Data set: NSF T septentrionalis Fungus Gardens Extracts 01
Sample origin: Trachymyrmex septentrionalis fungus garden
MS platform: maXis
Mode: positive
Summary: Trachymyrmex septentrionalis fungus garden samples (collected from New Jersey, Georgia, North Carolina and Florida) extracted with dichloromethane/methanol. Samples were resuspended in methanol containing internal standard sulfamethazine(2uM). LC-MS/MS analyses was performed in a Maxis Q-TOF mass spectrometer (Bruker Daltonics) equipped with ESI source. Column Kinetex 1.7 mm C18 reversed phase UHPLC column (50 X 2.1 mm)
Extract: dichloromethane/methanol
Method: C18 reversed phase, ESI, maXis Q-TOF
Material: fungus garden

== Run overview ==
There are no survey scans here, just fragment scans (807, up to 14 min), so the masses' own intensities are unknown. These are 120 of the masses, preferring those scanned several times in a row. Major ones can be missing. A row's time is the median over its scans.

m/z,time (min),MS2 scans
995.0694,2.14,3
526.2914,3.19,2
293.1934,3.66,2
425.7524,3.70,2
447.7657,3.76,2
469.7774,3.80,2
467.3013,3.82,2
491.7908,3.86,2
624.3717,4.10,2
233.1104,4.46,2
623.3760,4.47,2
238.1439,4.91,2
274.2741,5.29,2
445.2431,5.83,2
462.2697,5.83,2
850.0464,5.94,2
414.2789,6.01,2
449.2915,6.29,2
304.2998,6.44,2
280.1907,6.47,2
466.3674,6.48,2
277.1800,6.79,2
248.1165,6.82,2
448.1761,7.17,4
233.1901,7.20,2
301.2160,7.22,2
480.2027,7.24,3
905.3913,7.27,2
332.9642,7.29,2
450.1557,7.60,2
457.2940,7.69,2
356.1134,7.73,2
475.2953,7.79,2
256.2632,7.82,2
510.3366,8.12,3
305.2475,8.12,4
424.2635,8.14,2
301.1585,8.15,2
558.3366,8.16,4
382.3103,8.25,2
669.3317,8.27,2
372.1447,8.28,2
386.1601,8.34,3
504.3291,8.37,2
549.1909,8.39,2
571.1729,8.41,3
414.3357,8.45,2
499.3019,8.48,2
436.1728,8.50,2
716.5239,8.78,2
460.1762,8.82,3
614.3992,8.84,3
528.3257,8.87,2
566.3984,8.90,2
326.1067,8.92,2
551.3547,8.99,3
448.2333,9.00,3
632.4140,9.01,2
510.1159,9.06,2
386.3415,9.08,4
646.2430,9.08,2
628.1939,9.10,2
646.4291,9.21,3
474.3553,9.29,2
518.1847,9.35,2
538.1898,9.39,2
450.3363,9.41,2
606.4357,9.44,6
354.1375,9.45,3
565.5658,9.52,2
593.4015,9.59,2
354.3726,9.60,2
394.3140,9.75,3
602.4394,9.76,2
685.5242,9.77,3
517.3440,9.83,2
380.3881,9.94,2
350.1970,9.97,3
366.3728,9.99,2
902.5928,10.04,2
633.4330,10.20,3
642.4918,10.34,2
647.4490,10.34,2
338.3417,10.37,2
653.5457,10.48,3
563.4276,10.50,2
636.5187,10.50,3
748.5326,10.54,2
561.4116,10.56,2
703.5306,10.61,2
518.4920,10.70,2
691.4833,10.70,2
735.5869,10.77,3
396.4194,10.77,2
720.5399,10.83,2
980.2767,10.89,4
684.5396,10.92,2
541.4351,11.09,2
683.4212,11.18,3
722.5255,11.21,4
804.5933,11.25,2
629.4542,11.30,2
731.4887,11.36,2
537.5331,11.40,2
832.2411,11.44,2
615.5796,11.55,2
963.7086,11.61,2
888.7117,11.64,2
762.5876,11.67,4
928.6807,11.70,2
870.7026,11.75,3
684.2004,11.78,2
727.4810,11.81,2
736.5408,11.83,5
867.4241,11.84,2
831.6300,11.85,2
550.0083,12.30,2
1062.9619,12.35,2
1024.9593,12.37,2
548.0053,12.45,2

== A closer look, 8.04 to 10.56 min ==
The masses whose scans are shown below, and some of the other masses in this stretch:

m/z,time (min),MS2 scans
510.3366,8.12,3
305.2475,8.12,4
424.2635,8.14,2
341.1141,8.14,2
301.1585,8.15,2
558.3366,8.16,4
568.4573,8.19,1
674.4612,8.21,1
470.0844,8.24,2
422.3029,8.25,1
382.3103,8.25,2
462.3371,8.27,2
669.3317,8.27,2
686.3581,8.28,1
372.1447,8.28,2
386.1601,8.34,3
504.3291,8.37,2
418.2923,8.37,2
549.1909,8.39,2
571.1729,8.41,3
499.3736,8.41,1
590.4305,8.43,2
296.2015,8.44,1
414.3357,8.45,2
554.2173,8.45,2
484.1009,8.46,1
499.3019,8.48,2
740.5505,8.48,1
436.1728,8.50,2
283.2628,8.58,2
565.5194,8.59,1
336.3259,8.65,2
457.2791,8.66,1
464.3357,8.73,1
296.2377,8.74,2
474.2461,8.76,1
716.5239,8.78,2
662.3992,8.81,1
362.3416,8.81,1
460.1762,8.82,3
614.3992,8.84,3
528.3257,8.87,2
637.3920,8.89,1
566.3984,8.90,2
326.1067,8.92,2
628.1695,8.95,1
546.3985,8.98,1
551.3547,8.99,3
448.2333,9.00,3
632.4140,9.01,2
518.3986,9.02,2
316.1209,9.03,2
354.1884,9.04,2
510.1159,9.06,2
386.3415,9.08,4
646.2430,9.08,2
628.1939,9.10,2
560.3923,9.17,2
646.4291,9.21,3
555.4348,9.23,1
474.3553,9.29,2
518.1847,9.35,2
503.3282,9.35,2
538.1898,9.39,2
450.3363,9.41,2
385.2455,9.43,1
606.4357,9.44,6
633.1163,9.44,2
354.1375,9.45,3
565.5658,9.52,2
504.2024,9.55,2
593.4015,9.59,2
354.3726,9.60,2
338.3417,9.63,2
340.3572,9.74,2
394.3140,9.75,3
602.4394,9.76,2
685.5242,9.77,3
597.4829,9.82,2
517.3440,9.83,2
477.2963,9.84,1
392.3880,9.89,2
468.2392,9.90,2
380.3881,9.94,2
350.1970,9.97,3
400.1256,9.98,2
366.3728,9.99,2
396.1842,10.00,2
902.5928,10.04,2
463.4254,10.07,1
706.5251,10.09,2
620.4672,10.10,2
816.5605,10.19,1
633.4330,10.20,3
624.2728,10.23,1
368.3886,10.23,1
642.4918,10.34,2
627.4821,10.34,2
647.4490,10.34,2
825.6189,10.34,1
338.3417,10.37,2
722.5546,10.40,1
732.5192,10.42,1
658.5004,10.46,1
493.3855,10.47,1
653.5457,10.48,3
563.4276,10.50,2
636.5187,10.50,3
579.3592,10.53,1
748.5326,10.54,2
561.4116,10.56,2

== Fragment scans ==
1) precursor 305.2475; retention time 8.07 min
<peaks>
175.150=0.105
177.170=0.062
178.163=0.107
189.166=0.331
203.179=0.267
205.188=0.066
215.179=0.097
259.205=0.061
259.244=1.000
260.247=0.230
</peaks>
Ion formula C20H33O2+; adduct and structure open. A better scan would help confirm this.

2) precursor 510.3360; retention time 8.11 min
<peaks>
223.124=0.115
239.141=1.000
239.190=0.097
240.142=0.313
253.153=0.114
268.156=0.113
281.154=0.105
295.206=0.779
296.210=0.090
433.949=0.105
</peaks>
Ion formula probably C35H44NO2+. A better scan would help confirm this.

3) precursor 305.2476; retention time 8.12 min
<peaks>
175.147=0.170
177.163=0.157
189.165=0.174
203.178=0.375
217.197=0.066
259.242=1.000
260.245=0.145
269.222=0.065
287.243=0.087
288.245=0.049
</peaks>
Ion formula C20H33O2+; adduct and structure open. A better scan would help confirm this.
Structure candidates for C20H32O2 [M+H]+, most likely first:
- 12% 8(14)-Abietenic acid, CC(C)C1C=C2CCC3C(C)(C(=O)O)CCCC3(C)C2CC1
- 6% 8-Abietenic acid, CC(C)C1CCC2=C(CCC3C(C)(C(=O)O)CCCC23C)C1
- 4% CCC1(C)C=C2CCC3C(C)(C(=O)O)CCCC3(C)C2CC1
- 78% something else
Annotated peaks:
- 175.147 C13H19+
- 177.163 C13H21+
- 203.178 C15H23+
- 259.242 C19H31+ (loss of CH2O2)

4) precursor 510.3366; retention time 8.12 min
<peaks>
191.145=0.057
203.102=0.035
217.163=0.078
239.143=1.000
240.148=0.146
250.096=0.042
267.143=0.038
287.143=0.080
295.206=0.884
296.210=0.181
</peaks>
Ion C35H44NO2+, likely [M+NH4]+ of C35H40O2; structure open. A better scan would help confirm this.
Annotated peaks:
- 239.143 C17H19O+
- 287.143 C21H19O+
- 295.206 C21H27O+

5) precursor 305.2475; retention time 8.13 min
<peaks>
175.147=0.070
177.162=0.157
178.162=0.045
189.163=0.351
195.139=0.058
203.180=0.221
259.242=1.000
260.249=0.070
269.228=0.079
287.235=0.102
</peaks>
Ion C20H33O2+, likely [M+H]+ of C20H32O2; structure open. A better scan would help confirm this.
Annotated peaks:
- 175.147 C13H19+
- 189.163 C14H21+
- 203.180 C15H23+
- 259.242 C19H31+ (loss of CH2O2)

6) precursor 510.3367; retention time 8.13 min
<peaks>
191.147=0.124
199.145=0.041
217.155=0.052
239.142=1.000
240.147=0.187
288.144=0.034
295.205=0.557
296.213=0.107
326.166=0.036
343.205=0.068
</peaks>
Ion C35H44NO2+, likely [M+NH4]+ of C35H40O2; structure open.
Annotated peaks:
- 239.142 C17H19O+
- 295.205 C21H27O+
- 296.213 C21H28O+•
- 343.205 C25H27O+

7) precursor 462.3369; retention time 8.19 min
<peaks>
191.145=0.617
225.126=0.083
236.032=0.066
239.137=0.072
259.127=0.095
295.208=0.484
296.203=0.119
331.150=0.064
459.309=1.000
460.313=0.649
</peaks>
Ion formula probably C31H44NO2+. A better scan would help confirm this.

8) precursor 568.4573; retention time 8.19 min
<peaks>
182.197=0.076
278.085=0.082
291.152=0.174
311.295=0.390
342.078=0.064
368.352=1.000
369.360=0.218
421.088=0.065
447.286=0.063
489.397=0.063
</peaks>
Ion C33H62NO6+, likely [M+H]+ of C33H61NO6; structure open. A better scan would help confirm this.
Structure candidates for C33H61NO6 [M+H]+, most likely first:
- 15% CCCCCCCCCCCCCCCCCC(=O)OCCN1C(C)(C)CC(OC(=O)CCC(=O)O)CC1(C)C (in silico)
- 85% something else
Annotated peaks:
- 311.295 C20H39O2+
- 368.352 C23H46NO2+

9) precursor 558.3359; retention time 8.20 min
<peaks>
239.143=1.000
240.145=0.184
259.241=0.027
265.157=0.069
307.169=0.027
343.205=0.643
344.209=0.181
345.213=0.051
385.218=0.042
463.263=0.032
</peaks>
Ion formula probably C39H44NO2+.
Annotated peaks:
- 239.143 C17H19O+
- 343.205 C25H27O+

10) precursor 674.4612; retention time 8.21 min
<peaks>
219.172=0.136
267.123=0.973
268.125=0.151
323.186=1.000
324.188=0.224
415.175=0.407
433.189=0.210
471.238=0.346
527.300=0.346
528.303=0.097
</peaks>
Ion formula probably C39H64NO8+. This ion alone may not settle the call.
Annotated peaks:
- 267.123 C14H19O5+
- 323.186 C18H27O5+

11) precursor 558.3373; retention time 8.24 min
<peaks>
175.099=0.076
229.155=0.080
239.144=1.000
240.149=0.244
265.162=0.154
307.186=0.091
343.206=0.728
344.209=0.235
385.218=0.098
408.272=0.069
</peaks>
Ion formula probably C39H44NO2+.
Annotated peaks:
- 239.144 C17H19O+
- 343.206 C25H27O+

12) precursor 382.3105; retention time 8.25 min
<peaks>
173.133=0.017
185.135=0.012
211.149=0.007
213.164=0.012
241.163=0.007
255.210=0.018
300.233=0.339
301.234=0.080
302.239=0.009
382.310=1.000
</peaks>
[M+H]+ of C26H39NO; a weak lead is CC(C)c1ccc2c(c1)CCC1C(C)(C(=O)NC3CCCCC3)CCCC21C or something close to it.
Structure candidates for C26H39NO [M+H]+, most likely first:
- 42% CC(C)c1ccc2c(c1)CCC1C(C)(C(=O)NC3CCCCC3)CCCC21C
- 17% C=C1CC23CCC4C(C)(C(=O)NC5CCCCC5)CCCC4(C)C2=CCC1C3
- 41% something else
Annotated peaks:
- 173.133 C13H17+
- 255.210 C19H27+
- 300.233 C20H30NO+ (loss of C6H10)
- 382.310 C26H40NO+ (precursor)

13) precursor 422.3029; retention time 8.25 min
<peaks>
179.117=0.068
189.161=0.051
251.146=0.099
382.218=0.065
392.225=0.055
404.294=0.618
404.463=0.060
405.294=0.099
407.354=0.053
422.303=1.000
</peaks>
Candidate ion formulas, none certain: C28H40NO2+, score 0.14. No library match.

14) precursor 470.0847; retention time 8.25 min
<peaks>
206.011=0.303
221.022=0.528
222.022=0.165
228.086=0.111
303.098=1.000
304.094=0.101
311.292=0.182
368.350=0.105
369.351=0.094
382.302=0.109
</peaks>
No formula scored well. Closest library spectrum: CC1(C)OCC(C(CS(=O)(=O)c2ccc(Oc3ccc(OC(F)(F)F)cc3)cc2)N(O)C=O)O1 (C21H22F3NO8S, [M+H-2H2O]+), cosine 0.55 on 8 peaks; too weak to name it.

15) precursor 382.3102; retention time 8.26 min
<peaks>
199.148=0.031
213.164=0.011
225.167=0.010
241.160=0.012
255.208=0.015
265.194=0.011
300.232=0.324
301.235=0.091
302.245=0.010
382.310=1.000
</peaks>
Ion formula probably C26H40NO+. A better scan would help confirm this.
Structure candidates for C26H39NO [M+H]+, most likely first:
- 12% C=C1CC23CCC4C(C)(C(=O)NC5CCCCC5)CCCC4(C)C2=CCC1C3
- 88% something else
Annotated peaks:
- 199.148 C15H19+
- 300.232 C20H30NO+ (loss of C6H10)
- 382.310 C26H40NO+ (precursor)

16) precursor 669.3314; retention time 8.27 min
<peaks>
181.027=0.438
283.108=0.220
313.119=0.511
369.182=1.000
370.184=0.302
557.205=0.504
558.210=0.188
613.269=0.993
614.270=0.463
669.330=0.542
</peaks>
Ion formula probably C34H55O9P2+. This ion alone may not settle the call.
Annotated peaks:
- 283.108 C14H20O4P+
- 313.119 C15H22O5P+
- 369.182 C19H30O5P+
- 557.205 C26H39O9P2+
- 613.269 C30H47O9P2+ (loss of C4H8)
- 669.330 C34H55O9P2+ (precursor)

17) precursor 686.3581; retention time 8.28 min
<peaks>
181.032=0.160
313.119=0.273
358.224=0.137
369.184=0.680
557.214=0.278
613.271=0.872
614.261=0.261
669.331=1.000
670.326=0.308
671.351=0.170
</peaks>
Ion formula probably C34H58NO9P2+. A better scan would help confirm this.
Annotated peaks:
- 313.119 C15H22O5P+
- 613.271 C30H47O9P2+ (loss of C4H11N)
- 614.261 C29H46NO9P2+ (loss of C5H12)
- 669.331 C34H55O9P2+ (loss of NH3)
- 670.326 C33H54NO9P2+ (loss of CH4)

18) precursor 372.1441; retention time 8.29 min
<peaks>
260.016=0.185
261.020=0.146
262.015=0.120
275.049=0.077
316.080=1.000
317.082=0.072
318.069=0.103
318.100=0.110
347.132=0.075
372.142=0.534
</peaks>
Candidate ion formulas, none certain: C20H22NO6+, score 0.30. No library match.

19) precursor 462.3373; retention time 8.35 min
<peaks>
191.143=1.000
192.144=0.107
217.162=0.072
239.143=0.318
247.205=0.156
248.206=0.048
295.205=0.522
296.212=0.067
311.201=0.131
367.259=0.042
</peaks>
Ion C31H44NO2+, likely [M+NH4]+ of C31H40O2; structure open.
Annotated peaks:
- 191.143 C13H19O+
- 239.143 C17H19O+
- 247.205 C17H27O+
- 295.205 C21H27O+
- 311.201 C21H27O2+

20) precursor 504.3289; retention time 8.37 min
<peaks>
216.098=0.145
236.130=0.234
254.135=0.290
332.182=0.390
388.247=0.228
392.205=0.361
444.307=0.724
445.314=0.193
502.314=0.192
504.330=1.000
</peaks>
Ion formula probably C27H47NNaO6+.
Annotated peaks:
- 216.098 C11H15NNaO2+
- 254.135 C11H21NNaO4+
- 332.182 C17H27NNaO4+
- 388.247 C21H35NNaO4+
- 392.205 C19H31NNaO6+
- 444.307 C25H43NNaO4+ (loss of C2H4O2)
- 445.314 C25H44NNaO4+•
- 504.330 C27H47NNaO6+ (precursor)

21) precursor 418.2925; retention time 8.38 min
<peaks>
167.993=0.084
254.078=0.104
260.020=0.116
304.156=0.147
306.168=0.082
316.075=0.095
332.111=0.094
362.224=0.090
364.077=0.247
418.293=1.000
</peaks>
Ion formula probably C25H40NO4+. A better scan would help confirm this.

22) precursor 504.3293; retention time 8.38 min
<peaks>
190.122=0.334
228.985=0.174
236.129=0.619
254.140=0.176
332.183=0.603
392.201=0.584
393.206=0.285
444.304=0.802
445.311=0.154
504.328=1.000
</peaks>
Ion formula C27H47NNaO6+; adduct and structure open. A better scan would help confirm this.

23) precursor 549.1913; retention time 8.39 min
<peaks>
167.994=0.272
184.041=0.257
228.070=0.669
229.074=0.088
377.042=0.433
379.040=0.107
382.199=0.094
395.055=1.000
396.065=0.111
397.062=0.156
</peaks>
Ion formula probably C27H37N2O4S3+.
Annotated peaks:
- 167.994 C7H6NS2+
- 228.070 C13H12N2S+•
- 395.055 C17H19N2O3S3+

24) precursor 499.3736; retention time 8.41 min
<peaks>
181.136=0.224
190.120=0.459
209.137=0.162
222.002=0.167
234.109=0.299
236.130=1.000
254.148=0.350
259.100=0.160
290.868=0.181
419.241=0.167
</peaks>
Ion C27H51N2O6+, likely [M+NH4]+ of C27H47NO6; structure open. This ion alone may not settle the call.
Annotated peaks:
- 209.137 C9H21O5+
- 236.130 C16H16N2+•

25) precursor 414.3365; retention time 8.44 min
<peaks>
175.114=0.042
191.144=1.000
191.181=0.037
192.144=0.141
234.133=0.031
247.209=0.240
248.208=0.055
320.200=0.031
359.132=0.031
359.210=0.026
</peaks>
Ion formula probably C27H44NO2+. A better scan would help confirm this.

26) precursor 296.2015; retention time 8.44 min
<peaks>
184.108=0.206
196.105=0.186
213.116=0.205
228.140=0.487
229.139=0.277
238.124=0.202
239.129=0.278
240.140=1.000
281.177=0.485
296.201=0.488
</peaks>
Ion formula probably C20H26NO+. A better scan would help confirm this.

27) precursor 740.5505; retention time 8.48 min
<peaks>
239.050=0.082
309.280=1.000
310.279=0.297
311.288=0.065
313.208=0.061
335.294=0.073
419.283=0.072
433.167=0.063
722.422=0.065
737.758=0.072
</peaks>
Ion formula probably C38H78NO12+.
Annotated peaks:
- 309.280 C20H37O2+
- 335.294 C22H39O2+

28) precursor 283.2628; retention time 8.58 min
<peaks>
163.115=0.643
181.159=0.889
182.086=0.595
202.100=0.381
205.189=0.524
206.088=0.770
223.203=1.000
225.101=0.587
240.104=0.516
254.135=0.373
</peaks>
Ion formula probably C18H35O2+. Some main peaks are unassigned, so the spectrum may be mixed.

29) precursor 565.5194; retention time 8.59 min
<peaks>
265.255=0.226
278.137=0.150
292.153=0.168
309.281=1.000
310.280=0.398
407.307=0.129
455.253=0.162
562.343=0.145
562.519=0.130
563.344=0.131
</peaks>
Ion formula probably C36H69O4+. Some main peaks are unassigned, so the spectrum may be mixed.

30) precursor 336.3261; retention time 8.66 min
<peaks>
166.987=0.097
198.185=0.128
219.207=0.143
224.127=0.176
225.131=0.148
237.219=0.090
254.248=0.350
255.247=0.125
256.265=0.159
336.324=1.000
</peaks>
Ion formula C22H42NO+; adduct and structure open. A better scan would help confirm this.

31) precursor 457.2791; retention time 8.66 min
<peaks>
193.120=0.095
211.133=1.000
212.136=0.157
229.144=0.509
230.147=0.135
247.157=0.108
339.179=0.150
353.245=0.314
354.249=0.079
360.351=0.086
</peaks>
Ion formula probably C24H41O8+.
Annotated peaks:
- 211.133 C12H19O3+
- 229.144 C12H21O4+
- 339.179 C18H27O6+

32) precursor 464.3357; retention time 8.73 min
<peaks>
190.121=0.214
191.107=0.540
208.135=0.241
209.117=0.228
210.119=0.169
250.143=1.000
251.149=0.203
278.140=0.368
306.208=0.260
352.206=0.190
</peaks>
Ion formula probably C27H46NO5+. A better scan would help confirm this.

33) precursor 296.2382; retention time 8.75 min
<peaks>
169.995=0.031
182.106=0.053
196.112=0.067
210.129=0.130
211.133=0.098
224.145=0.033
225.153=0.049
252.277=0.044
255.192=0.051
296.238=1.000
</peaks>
Ion formula C21H30N+; adduct and structure open. A better scan would help confirm this.

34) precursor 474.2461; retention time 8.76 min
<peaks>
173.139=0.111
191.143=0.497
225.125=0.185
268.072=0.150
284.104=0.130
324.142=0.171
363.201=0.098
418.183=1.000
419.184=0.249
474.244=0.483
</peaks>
Mass differences fit C4H8 to 418.183. No formula scored well. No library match.

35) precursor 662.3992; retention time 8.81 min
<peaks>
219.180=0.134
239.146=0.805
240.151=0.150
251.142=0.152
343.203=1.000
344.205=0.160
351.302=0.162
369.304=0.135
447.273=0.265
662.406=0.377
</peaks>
Tentatively Enniatin B, CC(C)C1OC(=O)C(C(C)C)N(C)C(=O)C(C(C)C)OC(=O)C(C(C)C)N(C)C(=O)C(C(C)C)OC(=O)C(C(C)C)N(C)C1=O (C33H57N3O9, [M+Na]+). A better scan would help confirm this.
Structure candidates for C33H57N3O9 [M+Na]+, most likely first:
- 51% Enniatin B, CC(C)C1OC(=O)C(C(C)C)N(C)C(=O)C(C(C)C)OC(=O)C(C(C)C)N(C)C(=O)C(C(C)C)OC(=O)C(C(C)C)N(C)C1=O
- 3% Verticilide B1, CCCCCC1OC(=O)C(C)N(C)C(=O)C(CCCCC)OC(=O)C(C)N(C)C(=O)C(CCCCC)OC(=O)C(C)N(C)C1=O
- 46% something else
Annotated peaks:
- 251.142 C18H19O+
- 369.304 C25H39NO+•
- 662.406 C33H57N3NaO9+ (precursor)

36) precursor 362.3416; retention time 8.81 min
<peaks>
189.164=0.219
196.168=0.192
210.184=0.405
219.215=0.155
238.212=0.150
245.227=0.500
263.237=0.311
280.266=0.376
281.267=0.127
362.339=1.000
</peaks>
Ion formula C24H44NO+; adduct and structure open. A better scan would help confirm this.

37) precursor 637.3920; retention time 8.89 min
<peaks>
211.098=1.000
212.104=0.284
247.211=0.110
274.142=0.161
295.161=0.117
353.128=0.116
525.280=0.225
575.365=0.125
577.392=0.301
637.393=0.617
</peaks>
Ion formula probably C35H57O10+. A better scan would help confirm this.

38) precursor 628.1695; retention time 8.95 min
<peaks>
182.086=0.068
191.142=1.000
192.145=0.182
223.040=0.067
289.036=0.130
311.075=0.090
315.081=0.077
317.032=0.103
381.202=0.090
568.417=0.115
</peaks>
Ion formula probably C27H27N9NaO6S+.
Structure candidates for C27H27N9O6S [M+Na]+, most likely first:
- 23% Tezosentan, COc1ccccc1Oc1c(NS(=O)(=O)c2ccc(C(C)C)cn2)nc(-c2ccnc(-c3nn[nH]n3)c2)nc1OCCO
- 77% something else
Annotated peaks:
- 191.142 C13H19O+

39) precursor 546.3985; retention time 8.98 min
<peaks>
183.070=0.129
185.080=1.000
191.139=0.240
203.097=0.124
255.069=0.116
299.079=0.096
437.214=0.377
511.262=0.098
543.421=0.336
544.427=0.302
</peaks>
Ion formula probably C29H56NO8+. This ion alone may not settle the call.

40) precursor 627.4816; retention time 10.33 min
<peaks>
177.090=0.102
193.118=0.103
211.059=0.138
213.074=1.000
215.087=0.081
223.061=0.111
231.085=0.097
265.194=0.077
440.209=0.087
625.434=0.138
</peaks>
Ion formula probably C36H67O8+. This ion alone may not settle the call.

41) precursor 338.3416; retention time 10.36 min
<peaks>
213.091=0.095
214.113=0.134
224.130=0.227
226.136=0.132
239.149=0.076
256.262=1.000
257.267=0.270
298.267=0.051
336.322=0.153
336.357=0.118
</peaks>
Ion formula C22H44NO+; adduct and structure open. A better scan would help confirm this.

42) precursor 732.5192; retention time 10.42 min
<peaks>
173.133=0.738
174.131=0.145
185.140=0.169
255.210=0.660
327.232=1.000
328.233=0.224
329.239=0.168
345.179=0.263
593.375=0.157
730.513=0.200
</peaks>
Ion formula probably C46H70NO6+.
Annotated peaks:
- 173.133 C13H17+
- 255.210 C19H27+
- 327.232 C22H31O2+

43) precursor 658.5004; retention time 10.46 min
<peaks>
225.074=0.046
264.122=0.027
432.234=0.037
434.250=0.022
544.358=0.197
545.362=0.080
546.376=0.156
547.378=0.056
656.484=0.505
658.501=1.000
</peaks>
Ion formula probably C38H69NNaO6+. This ion alone may not settle the call.

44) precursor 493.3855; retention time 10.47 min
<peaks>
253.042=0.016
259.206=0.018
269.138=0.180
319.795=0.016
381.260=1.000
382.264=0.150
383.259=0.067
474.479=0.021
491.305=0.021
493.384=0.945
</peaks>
Ion C28H54NaO5+, likely [M+Na]+ of C28H54O5; structure open.
Structure candidates for C28H54O5 [M+Na]+, most likely first:
- 21% 2-ethylhexyl 6-[6-(2-ethylhexoxy)-6-oxohexoxy]hexanoate, CCCCC(CC)COC(=O)CCCCCOCCCCCC(=O)OCC(CC)CCCC
- 3% CCCCC(CC)COC(=O)CC(OCC(CC)CCCC)C(=O)OCC(CC)CCCC (in silico)
- 76% something else
Annotated peaks:
- 381.260 C20H38NaO5+
- 493.384 C28H54NaO5+ (precursor)

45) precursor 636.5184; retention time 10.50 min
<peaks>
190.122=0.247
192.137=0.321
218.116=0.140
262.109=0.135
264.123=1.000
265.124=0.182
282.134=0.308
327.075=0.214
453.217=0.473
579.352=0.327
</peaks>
Ion formula probably C38H70NO6+. A better scan would help confirm this.
Annotated peaks:
- 190.122 C12H16NO+
- 192.137 C12H18NO+
- 264.123 C14H18NO4+
- 282.134 C14H20NO5+

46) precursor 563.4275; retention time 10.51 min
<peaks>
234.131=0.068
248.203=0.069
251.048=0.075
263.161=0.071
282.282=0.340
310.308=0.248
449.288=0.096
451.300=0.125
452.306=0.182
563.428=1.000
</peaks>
Ion formula probably C32H60NaO6+.

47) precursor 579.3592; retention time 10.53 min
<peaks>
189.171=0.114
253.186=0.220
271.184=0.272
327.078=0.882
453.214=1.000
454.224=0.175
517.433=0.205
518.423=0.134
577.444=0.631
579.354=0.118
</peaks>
Ion formula probably C36H52O4P+. A better scan would help confirm this. Some main peaks are unassigned, so the spectrum may be mixed.

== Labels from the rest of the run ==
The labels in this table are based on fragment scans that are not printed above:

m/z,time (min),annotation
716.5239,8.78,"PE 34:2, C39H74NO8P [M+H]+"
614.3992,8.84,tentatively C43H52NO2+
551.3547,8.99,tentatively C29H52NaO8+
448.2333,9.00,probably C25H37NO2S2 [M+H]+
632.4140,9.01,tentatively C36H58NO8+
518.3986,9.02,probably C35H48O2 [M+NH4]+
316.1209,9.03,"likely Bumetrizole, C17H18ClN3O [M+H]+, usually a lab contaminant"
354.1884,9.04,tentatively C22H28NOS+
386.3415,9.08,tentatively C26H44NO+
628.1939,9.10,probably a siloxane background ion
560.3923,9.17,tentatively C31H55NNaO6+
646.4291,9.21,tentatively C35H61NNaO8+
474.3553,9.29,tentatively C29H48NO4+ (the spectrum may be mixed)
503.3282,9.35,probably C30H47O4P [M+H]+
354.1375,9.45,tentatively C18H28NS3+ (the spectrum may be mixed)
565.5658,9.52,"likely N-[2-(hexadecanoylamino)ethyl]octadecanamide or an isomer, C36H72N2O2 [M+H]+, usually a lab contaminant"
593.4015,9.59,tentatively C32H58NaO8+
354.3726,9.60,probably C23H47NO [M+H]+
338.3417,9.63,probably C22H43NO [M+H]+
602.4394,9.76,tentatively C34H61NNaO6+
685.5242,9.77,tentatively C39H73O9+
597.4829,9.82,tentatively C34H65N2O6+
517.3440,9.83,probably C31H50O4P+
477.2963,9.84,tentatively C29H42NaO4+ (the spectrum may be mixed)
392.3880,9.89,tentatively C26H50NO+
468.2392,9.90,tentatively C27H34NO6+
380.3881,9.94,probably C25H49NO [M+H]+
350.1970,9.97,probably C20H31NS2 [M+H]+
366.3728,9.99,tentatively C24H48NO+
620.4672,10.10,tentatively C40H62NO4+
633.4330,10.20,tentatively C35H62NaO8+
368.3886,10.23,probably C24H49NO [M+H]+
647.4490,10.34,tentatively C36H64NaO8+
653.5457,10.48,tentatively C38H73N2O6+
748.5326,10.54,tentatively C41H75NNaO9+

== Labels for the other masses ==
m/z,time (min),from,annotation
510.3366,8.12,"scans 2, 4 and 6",probably C35H40O2 [M+NH4]+
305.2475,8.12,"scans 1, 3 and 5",probably C20H32O2 [M+H]+
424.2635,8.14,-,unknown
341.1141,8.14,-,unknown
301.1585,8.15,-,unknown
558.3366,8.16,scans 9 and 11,tentatively C39H44NO2+
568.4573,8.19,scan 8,probably C33H61NO6 [M+H]+
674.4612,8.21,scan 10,tentatively C39H64NO8+
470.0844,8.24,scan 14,unknown
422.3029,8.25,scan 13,unknown
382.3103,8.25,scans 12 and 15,"tentatively CC(C)c1ccc2c(c1)CCC1C(C)(C(=O)NC3CCCCC3)CCCC21C or an isomer, C26H39NO [M+H]+"
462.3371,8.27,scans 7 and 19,probably C31H40O2 [M+NH4]+
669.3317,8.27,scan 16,tentatively C34H55O9P2+
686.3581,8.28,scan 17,tentatively C34H58NO9P2+
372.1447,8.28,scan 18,unknown
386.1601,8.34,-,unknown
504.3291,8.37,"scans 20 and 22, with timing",probably [M+Na]+ of the molecule that gives 499.3736 (C27H47NO6)
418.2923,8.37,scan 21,tentatively C25H40NO4+
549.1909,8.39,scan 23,tentatively C27H37N2O4S3+
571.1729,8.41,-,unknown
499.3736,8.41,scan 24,probably C27H47NO6 [M+NH4]+
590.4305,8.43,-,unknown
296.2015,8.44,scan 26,tentatively C20H26NO+
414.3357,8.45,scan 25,tentatively C27H44NO2+
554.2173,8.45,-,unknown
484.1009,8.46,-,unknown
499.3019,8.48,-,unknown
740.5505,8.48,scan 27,tentatively C38H78NO12+
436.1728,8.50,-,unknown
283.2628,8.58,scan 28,tentatively C18H35O2+ (the spectrum may be mixed)
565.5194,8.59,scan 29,tentatively C36H69O4+ (the spectrum may be mixed)
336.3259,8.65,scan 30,probably C22H42NO+
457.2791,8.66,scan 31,tentatively C24H41O8+
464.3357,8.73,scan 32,tentatively C27H46NO5+
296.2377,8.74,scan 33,probably C21H30N+
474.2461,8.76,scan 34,unknown
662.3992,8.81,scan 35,"tentatively Enniatin B, C33H57N3O9 [M+Na]+"
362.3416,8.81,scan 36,probably C24H44NO+
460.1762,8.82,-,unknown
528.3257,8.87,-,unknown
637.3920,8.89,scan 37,tentatively C35H57O10+
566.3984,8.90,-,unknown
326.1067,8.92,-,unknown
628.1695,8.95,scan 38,tentatively C27H27N9NaO6S+
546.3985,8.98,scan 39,tentatively C29H56NO8+
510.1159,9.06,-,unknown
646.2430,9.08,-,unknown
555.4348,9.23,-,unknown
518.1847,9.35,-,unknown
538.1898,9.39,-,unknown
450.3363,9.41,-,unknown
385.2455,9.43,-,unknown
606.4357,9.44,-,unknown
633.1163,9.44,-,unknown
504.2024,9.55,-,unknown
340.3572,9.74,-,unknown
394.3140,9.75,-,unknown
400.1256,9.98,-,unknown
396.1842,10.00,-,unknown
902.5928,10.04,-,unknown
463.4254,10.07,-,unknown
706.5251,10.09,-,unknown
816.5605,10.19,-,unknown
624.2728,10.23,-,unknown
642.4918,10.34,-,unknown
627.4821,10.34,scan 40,tentatively C36H67O8+
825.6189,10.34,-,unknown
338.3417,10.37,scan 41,probably C22H44NO+
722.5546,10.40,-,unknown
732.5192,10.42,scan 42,tentatively C46H70NO6+
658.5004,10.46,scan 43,tentatively C38H69NNaO6+
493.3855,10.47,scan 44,probably C28H54O5 [M+Na]+
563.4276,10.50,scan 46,tentatively C32H60NaO6+
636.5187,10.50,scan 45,tentatively C38H70NO6+
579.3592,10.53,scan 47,tentatively C36H52O4P+ (the spectrum may be mixed)
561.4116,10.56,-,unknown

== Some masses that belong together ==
- At 8.41 min, 2 masses probably come from one molecule, C27H47NO6: 499.3736 [M+NH4]+ and 504.3291 [M+Na]+.